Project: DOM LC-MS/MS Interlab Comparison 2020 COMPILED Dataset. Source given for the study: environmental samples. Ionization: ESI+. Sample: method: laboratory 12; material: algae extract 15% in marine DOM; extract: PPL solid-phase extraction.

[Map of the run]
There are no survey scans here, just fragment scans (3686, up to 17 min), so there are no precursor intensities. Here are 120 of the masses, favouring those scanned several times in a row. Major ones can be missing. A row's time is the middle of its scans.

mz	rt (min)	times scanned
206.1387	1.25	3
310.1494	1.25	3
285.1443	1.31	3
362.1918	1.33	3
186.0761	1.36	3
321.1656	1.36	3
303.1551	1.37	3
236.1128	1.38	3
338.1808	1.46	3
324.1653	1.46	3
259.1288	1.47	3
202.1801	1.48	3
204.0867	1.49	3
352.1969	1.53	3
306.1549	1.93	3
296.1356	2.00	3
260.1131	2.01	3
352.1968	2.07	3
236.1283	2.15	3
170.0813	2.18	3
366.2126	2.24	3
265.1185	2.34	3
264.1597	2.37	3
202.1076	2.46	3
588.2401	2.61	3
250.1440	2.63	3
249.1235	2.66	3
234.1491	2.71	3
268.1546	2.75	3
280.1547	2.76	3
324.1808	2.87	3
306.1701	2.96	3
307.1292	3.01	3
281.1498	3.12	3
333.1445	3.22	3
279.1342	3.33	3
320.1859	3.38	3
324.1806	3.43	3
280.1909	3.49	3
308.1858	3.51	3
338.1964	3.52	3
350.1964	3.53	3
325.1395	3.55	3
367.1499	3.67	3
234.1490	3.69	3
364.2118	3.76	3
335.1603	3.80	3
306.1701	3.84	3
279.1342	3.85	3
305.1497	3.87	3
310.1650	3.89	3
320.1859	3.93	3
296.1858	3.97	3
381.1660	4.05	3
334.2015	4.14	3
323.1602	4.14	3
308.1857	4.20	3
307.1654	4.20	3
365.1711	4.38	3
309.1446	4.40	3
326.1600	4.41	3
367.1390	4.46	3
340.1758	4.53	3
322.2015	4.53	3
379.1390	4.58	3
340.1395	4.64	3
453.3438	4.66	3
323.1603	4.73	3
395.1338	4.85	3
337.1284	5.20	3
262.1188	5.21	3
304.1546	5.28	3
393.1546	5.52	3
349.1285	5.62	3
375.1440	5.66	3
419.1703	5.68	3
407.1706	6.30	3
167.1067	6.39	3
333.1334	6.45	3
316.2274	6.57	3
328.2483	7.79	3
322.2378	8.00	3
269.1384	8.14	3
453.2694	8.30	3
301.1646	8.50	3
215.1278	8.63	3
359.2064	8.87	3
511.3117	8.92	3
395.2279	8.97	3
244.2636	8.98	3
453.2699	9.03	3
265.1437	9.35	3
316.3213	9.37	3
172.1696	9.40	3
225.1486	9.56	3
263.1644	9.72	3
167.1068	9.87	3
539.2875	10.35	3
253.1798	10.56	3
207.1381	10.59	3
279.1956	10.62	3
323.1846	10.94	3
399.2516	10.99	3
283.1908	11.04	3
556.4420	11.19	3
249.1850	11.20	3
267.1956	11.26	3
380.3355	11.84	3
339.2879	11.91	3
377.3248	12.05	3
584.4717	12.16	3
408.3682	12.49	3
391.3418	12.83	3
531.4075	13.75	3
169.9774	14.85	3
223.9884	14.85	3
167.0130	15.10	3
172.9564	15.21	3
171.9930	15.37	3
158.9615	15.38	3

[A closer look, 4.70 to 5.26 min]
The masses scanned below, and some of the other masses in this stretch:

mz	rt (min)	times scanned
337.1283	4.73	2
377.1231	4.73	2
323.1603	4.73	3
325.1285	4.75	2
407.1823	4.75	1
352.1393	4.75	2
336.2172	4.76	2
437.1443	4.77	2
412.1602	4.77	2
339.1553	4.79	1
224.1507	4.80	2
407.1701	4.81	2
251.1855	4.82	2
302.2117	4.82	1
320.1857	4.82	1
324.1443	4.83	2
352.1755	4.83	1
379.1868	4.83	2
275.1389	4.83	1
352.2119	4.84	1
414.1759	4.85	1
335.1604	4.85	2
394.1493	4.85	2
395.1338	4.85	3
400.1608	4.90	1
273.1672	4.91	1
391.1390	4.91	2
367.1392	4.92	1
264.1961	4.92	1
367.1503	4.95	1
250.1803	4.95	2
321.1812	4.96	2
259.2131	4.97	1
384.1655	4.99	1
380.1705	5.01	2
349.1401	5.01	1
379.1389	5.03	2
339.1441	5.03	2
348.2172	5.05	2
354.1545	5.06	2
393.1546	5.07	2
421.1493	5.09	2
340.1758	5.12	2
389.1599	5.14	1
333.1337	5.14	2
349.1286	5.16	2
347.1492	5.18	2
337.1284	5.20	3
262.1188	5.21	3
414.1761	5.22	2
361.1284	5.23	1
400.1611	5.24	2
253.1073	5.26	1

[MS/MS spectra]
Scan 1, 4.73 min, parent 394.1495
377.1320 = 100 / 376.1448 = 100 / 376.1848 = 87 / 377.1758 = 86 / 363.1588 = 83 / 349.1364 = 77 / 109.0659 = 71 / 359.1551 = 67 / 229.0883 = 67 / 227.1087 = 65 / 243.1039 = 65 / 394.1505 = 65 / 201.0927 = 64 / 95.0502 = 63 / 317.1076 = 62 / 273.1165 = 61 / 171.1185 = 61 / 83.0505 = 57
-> Ion formula probably C19H24NO8+.

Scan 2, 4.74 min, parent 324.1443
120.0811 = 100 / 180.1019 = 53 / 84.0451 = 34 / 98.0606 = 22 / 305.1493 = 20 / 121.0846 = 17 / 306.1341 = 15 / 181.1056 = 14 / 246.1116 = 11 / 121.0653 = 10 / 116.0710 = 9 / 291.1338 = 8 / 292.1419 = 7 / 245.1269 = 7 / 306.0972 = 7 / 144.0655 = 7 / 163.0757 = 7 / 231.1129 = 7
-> Likely formula C16H21NO6 ([M+H]+, ion C16H22NO6+). (p = 0.91).
Annotated peaks: 84.0451 C4H6NO+ | 98.0606 C5H8NO+ | 116.0710 C5H10NO2+ | 120.0811 C8H10N+ | 121.0653 C8H9O+ | 144.0655 C6H10NO3+ | 163.0757 C10H11O2+ | 180.1019 C10H14NO2+ | 306.1341 C16H20NO5+

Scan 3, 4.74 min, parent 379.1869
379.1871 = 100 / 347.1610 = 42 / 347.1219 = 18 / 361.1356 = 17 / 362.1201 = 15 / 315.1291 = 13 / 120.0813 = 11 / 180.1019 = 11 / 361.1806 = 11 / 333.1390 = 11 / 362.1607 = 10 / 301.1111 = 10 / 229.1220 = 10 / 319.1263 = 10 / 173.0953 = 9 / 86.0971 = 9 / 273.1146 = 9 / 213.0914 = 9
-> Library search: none. Formula: undetermined. Precursor loses NH3 to 362.1607, CH4O to 347.1610. Small ions: 120.0813 C8H10N+, 86.0971 C5H12N+. Often a marker: 120.0813 (phenylalanine immonium), 86.0971 (leucine or isoleucine immonium); isomers are possible.

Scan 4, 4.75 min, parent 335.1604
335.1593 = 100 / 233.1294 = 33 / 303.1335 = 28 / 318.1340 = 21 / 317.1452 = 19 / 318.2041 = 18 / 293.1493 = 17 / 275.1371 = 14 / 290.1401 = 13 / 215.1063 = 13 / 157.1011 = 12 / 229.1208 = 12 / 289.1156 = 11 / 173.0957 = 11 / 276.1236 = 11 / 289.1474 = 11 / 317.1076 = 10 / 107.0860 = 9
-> Ion formula probably C17H23N2O5+. A better scan would help confirm this. (p = 0.69).
Annotated peaks: 107.0860 C8H11+ | 157.1011 C12H13+ | 173.0957 C12H13O+ | 233.1294 C13H17N2O2+ | 276.1236 C15H18NO4+ | 290.1401 C16H20NO4+ | 318.1340 C17H20NO5+ | 335.1593 C17H23N2O5+ precursor

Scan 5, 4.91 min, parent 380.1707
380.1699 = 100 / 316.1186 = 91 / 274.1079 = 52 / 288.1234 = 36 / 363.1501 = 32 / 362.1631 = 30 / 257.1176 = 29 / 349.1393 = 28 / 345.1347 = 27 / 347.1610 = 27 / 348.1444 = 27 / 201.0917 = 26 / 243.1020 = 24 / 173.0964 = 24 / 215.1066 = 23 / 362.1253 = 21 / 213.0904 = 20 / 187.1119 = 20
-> The ion is C19H26NO7+. (p = 0.98).
Annotated peaks: 173.0964 C12H13O+ | 187.1119 C13H15O+ | 201.0917 C13H13O2+ | 215.1066 C14H15O2+ | 243.1020 C15H15O3+ | 257.1176 C16H17O3+ | 274.1079 C15H16NO4+ | 288.1234 C16H18NO4+ | 316.1186 C17H18NO5+ | 345.1347 C19H21O6+ | 348.1444 C18H22NO6+ | 380.1699 C19H26NO7+ precursor

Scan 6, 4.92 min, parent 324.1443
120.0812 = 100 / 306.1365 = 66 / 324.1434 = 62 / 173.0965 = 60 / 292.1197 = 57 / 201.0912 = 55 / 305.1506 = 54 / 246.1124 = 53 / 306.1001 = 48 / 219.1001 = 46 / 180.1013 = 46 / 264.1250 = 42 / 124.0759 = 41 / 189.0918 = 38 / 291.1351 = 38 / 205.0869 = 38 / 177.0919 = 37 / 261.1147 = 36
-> The ion is C16H22NO6+. (p = 1.00).
Annotated peaks: 120.0812 C8H10N+ | 124.0759 C7H10NO+ | 173.0965 C12H13O+ | 177.0919 C11H13O2+ | 189.0918 C12H13O2+ | 201.0912 C13H13O2+ | 205.0869 C12H13O3+ | 246.1124 C14H16NO3+ | 264.1250 C14H18NO4+ | 292.1197 C15H18NO5+ | 324.1434 C16H22NO6+ precursor

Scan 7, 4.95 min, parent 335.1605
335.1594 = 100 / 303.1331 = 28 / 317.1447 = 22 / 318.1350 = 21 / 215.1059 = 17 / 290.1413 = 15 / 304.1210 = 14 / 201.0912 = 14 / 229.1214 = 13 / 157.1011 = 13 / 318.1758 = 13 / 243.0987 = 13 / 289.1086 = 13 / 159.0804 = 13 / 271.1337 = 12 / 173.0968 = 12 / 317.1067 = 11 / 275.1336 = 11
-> Ion formula probably C17H23N2O5+. A better scan would help confirm this. (p = 0.70).
Annotated peaks: 157.1011 C12H13+ | 159.0804 C11H11O+ | 173.0968 C12H13O+ | 201.0912 C13H13O2+ | 243.0987 C10H15N2O5+ | 289.1086 C16H17O5+ | 318.1350 C17H20NO5+ | 335.1594 C17H23N2O5+ precursor

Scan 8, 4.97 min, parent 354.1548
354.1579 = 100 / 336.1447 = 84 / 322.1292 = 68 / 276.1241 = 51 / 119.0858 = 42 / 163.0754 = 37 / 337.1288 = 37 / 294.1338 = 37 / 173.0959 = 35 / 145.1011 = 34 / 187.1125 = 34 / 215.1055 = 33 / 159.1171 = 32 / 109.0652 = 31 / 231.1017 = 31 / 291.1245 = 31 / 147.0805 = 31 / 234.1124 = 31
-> The ion is C17H24NO7+. (p = 1.00).
Annotated peaks: 109.0652 C7H9O+ | 119.0858 C9H11+ | 145.1011 C11H13+ | 147.0805 C10H11O+ | 159.1171 C12H15+ | 163.0754 C10H11O2+ | 173.0959 C12H13O+ | 187.1125 C13H15O+ | 231.1017 C14H15O3+ | 234.1124 C13H16NO3+ | 276.1241 C15H18NO4+ | 291.1245 C16H19O5+ | 294.1338 C15H20NO5+ | 322.1292 C16H20NO6+ | 336.1447 C17H22NO6+ | 337.1288 C17H21O7+ | 354.1579 C17H24NO7+ precursor

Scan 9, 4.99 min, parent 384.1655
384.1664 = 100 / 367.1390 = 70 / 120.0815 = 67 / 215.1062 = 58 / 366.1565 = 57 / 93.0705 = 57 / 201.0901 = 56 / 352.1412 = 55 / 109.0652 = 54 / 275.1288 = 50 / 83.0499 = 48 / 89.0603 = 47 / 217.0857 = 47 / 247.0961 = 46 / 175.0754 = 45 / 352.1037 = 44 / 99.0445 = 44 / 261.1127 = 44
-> The ion is C18H26NO8+. (p = 0.99).
Annotated peaks: 83.0499 C5H7O+ | 89.0603 C4H9O2+ | 93.0705 C7H9+ | 99.0445 C5H7O2+ | 109.0652 C7H9O+ | 175.0754 C11H11O2+ | 217.0857 C13H13O3+ | 261.1127 C15H17O4+ | 275.1288 C16H19O4+ | 352.1412 C17H22NO7+ | 366.1565 C18H24NO7+ | 367.1390 C18H23O8+ | 384.1664 C18H26NO8+ precursor

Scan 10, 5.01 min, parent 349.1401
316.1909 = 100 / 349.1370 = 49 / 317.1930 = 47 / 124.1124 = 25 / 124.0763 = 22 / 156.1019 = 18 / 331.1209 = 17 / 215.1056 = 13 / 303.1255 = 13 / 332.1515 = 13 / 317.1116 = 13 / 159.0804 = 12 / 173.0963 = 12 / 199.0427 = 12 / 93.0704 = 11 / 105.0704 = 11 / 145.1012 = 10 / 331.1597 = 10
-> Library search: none. Formula: undetermined. Small ions: 145.1012 C11H13+, 124.1124 C8H14N+, 124.0763 C7H10NO+, 105.0704 C8H9+, 93.0704 C7H9+.

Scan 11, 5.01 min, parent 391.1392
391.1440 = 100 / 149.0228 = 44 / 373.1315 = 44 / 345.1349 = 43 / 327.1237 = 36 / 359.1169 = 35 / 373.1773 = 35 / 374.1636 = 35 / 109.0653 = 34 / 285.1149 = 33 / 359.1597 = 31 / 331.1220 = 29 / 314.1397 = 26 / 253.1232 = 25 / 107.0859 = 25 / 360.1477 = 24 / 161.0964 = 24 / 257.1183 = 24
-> The ion is C20H23O8+. (p = 0.90).
Ranked candidates for C20H22O8 [M+H]+: Cordyanhydride A, CCC=CC1=C(CC(CC)CC2=C(CCC(=O)O)C(=O)OC2=O)C(=O)OC1=O, p=13% | none of these, p=87%
Annotated peaks: 107.0859 C8H11+ | 109.0653 C7H9O+ | 161.0964 C11H13O+ | 253.1232 C17H17O2+ | 257.1183 C16H17O3+ | 327.1237 C19H19O5+ | 345.1349 C19H21O6+ | 391.1440 C20H23O8+ precursor

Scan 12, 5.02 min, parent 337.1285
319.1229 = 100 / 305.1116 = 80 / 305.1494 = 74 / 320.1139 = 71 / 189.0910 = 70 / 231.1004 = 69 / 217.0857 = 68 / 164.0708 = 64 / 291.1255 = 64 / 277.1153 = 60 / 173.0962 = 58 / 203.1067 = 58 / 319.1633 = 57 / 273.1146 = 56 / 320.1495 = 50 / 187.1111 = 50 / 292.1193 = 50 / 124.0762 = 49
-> Ion formula probably C17H21O7+.

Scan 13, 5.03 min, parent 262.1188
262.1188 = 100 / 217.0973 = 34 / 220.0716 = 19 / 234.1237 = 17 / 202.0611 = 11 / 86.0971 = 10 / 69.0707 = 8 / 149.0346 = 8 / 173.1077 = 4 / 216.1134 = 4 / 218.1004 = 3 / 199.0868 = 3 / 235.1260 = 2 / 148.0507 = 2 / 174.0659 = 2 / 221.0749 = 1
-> Neutral formula C13H15N3O3 ([M+H]+); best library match Imazapyr, SMILES CC(C)C1(C)N=C(c2ncccc2C(=O)O)NC1=O.
Annotated peaks: 69.0707 C5H9+ | 86.0971 C5H12N+ | 148.0507 C7H6N3O+ | 149.0346 C7H5N2O2+ | 173.1077 C11H13N2+ | 174.0659 C9H8N3O+ | 199.0868 C12H11N2O+ | 202.0611 C10H8N3O2+ | 216.1134 C12H14N3O+ | 217.0973 C12H13N2O2+ | 220.0716 C10H10N3O3+ | 234.1237 C12H16N3O2+ | 262.1188 C13H16N3O3+ precursor

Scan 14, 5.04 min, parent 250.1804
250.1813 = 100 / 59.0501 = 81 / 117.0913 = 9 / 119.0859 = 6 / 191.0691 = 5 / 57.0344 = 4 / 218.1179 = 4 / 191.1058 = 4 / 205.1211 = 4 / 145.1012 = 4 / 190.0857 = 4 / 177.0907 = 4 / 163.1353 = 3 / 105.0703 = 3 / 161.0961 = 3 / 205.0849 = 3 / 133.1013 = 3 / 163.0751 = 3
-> The ion is C15H24NO2+. (p = 0.99).
Annotated peaks: 57.0344 C3H5O+ | 59.0501 C3H7O+ | 105.0703 C8H9+ | 117.0913 C6H13O2+ | 119.0859 C9H11+ | 145.1012 C11H13+ | 161.0961 C11H13O+ | 163.0751 C10H11O2+ | 177.0907 C11H13O2+ | 250.1813 C15H24NO2+ precursor

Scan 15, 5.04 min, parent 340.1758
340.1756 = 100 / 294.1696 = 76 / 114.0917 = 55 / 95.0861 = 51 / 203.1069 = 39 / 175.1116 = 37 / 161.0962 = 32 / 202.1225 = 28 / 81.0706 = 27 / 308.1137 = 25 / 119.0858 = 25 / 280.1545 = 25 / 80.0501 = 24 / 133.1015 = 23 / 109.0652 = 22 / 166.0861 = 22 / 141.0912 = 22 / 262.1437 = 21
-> Likely formula C17H25NO6 ([M+H]+, ion C17H26NO6+). (p = 0.77).
Annotated peaks: 80.0501 C5H6N+ | 81.0706 C6H9+ | 95.0861 C7H11+ | 109.0652 C7H9O+ | 114.0917 C6H12NO+ | 119.0858 C9H11+ | 141.0912 C8H13O2+ | 161.0962 C11H13O+ | 166.0861 C9H12NO2+ | 175.1116 C12H15O+ | 202.1225 C13H16NO+ | 203.1069 C13H15O2+ | 262.1437 C15H20NO3+ | 280.1545 C15H22NO4+ | 340.1756 C17H26NO6+ precursor

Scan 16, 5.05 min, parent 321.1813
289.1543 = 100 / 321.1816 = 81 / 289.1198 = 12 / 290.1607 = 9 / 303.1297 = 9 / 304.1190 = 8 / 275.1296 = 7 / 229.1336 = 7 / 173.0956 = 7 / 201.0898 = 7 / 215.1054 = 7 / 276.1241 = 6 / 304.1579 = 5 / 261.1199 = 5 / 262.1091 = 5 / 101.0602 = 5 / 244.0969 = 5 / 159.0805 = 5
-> Ion formula probably C17H25N2O4+. A better scan would help confirm this.

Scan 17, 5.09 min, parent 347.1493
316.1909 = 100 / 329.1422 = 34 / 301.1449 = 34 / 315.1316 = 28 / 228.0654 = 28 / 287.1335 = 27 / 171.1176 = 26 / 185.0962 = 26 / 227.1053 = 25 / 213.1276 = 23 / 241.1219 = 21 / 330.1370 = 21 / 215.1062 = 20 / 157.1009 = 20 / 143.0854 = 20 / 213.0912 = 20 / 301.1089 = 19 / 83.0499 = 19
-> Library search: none. Formula: undetermined. Precursor loses CH2O2 to 301.1449, C2H6O to 301.1089, C6H10O5 to 185.0962, C6H8O6 to 171.1176. Small ions: 171.1176 C13H15+, 143.0854 C11H11+, 83.0499 C5H7O+.

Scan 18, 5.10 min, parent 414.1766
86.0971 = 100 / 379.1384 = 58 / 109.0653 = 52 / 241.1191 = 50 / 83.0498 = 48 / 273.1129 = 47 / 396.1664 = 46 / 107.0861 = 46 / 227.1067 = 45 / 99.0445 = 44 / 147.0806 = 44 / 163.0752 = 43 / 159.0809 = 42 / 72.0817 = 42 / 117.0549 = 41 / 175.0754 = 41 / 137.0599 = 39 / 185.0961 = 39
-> The ion is C19H28NO9+. (p = 0.99).
Annotated peaks: 83.0498 C5H7O+ | 99.0445 C5H7O2+ | 107.0861 C8H11+ | 109.0653 C7H9O+ | 117.0549 C5H9O3+ | 137.0599 C8H9O2+ | 147.0806 C10H11O+ | 159.0809 C11H11O+ | 163.0752 C10H11O2+ | 175.0754 C11H11O2+ | 185.0961 C13H13O+ | 227.1067 C15H15O2+ | 273.1129 C16H17O4+ | 396.1664 C19H26NO8+

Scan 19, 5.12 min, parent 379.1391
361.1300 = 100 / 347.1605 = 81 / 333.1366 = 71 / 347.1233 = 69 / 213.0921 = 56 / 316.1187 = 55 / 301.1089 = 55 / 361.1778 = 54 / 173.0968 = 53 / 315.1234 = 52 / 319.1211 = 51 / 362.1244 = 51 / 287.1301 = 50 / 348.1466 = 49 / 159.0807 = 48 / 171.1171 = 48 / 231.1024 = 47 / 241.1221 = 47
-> Ion formula probably C19H23O8+. (p = 0.88).
Annotated peaks: 159.0807 C11H11O+ | 171.1171 C13H15+ | 173.0968 C12H13O+ | 213.0921 C14H13O2+ | 231.1024 C14H15O3+ | 301.1089 C17H17O5+ | 315.1234 C18H19O5+ | 361.1300 C19H21O7+

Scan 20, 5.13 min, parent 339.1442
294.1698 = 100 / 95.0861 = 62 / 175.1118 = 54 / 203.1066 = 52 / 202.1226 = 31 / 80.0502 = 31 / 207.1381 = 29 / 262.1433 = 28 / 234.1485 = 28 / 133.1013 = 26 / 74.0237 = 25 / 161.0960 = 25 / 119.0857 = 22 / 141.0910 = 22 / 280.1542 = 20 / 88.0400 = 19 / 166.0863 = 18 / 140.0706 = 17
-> Likely formula C17H22O7 ([M+H]+, ion C17H23O7+). A better scan would help confirm this. (p = 0.86).
Annotated peaks: 95.0861 C7H11+ | 119.0857 C9H11+ | 141.0910 C8H13O2+ | 161.0960 C11H13O+ | 175.1118 C12H15O+ | 203.1066 C13H15O2+ | 207.1381 C13H19O2+

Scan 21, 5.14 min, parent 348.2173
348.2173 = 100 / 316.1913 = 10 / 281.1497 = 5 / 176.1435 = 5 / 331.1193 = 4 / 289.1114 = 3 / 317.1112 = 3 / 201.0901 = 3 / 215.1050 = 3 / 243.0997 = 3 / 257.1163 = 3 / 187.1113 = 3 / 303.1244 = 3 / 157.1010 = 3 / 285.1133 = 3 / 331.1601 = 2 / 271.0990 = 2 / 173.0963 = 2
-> The ion is C20H30NO4+. (p = 0.96).
Annotated peaks: 157.1010 C12H13+ | 173.0963 C12H13O+ | 176.1435 C12H18N+ | 316.1913 C19H26NO3+ | 348.2173 C20H30NO4+ precursor

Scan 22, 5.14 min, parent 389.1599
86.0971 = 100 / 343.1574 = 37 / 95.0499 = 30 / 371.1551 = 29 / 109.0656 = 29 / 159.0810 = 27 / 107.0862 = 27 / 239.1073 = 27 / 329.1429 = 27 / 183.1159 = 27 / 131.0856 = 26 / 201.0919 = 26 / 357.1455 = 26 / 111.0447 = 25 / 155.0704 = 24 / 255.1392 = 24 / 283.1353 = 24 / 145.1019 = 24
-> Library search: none. Formula: undetermined. Small ions: 145.1019 C11H13+, 131.0856 C10H11+, 111.0447 C6H7O2+, 109.0656 C7H9O+, 107.0862 C8H11+, 95.0499 C6H7O+, 86.0971 C5H12N+. Often a marker: 86.0971 (leucine or isoleucine immonium); isomers are possible.

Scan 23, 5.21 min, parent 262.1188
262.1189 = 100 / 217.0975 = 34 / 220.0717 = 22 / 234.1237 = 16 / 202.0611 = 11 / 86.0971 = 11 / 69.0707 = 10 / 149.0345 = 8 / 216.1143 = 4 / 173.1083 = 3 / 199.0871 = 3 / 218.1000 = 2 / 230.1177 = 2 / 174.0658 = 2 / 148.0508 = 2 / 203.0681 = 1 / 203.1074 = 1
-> Level 2: Imazapyr | C13H15N3O3 | [M+H]+ | CC(C)C1(C)N=C(c2ncccc2C(=O)O)NC1=O.
Annotated peaks: 69.0707 C5H9+ | 86.0971 C5H12N+ | 148.0508 C7H6N3O+ | 149.0345 C7H5N2O2+ | 173.1083 C11H13N2+ | 174.0658 C9H8N3O+ | 199.0871 C12H11N2O+ | 202.0611 C10H8N3O2+ | 216.1143 C12H14N3O+ | 217.0975 C12H13N2O2+ | 220.0717 C10H10N3O3+ | 234.1237 C12H16N3O2+ | 262.1189 C13H16N3O3+ precursor

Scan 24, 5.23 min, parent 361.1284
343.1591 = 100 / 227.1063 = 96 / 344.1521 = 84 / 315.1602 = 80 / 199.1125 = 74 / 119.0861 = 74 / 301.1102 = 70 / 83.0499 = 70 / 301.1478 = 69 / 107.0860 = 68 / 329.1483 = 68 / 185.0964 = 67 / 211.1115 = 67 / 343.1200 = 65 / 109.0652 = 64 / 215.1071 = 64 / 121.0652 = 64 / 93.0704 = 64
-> The ion is C19H21O7+. (p = 0.97).
Annotated peaks: 83.0499 C5H7O+ | 93.0704 C7H9+ | 107.0860 C8H11+ | 109.0652 C7H9O+ | 119.0861 C9H11+ | 121.0652 C8H9O+ | 185.0964 C13H13O+ | 199.1125 C14H15O+ | 211.1115 C15H15O+ | 215.1071 C14H15O2+ | 343.1200 C19H19O6+

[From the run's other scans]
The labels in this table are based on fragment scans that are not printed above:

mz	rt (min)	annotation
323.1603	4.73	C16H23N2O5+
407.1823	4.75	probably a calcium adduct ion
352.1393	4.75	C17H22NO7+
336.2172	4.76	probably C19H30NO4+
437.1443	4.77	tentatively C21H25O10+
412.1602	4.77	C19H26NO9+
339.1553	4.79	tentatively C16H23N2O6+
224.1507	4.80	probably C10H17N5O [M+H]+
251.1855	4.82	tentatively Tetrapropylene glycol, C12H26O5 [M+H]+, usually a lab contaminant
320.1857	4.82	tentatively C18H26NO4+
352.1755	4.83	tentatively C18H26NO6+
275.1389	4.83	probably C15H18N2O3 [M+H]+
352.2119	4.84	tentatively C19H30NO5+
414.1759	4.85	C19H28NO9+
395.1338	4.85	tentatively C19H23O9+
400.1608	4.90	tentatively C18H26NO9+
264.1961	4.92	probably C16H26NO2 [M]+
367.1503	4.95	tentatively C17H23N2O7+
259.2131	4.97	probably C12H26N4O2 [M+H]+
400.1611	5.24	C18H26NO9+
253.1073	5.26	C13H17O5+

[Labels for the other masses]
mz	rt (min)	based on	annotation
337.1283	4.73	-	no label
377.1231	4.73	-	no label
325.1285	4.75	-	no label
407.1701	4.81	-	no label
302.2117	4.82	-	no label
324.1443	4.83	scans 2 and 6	probably C16H21NO6 [M+H]+
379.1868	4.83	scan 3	no label
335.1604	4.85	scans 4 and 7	tentatively C17H23N2O5+
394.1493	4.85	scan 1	tentatively C19H24NO8+
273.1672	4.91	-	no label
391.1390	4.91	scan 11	C20H23O8+
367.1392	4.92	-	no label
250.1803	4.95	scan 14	C15H24NO2+
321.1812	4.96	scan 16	tentatively C17H25N2O4+
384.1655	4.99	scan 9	C18H26NO8+
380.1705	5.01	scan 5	C19H26NO7+
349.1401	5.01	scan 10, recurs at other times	no label (perhaps background, or a peak's tail)
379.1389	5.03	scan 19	tentatively C19H23O8+
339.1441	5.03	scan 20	probably C17H22O7 [M+H]+
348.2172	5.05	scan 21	C20H30NO4+
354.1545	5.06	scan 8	C17H24NO7+
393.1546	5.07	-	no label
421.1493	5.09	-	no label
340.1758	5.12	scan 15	probably C17H25NO6 [M+H]+
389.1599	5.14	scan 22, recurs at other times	no label (perhaps background, or a peak's tail)
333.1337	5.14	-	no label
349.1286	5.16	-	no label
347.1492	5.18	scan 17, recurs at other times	no label (perhaps background, or a peak's tail)
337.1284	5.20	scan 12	tentatively C17H21O7+
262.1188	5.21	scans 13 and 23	putatively Imazapyr, C13H15N3O3 [M+H]+
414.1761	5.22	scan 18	C19H28NO9+
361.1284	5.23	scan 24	C19H21O7+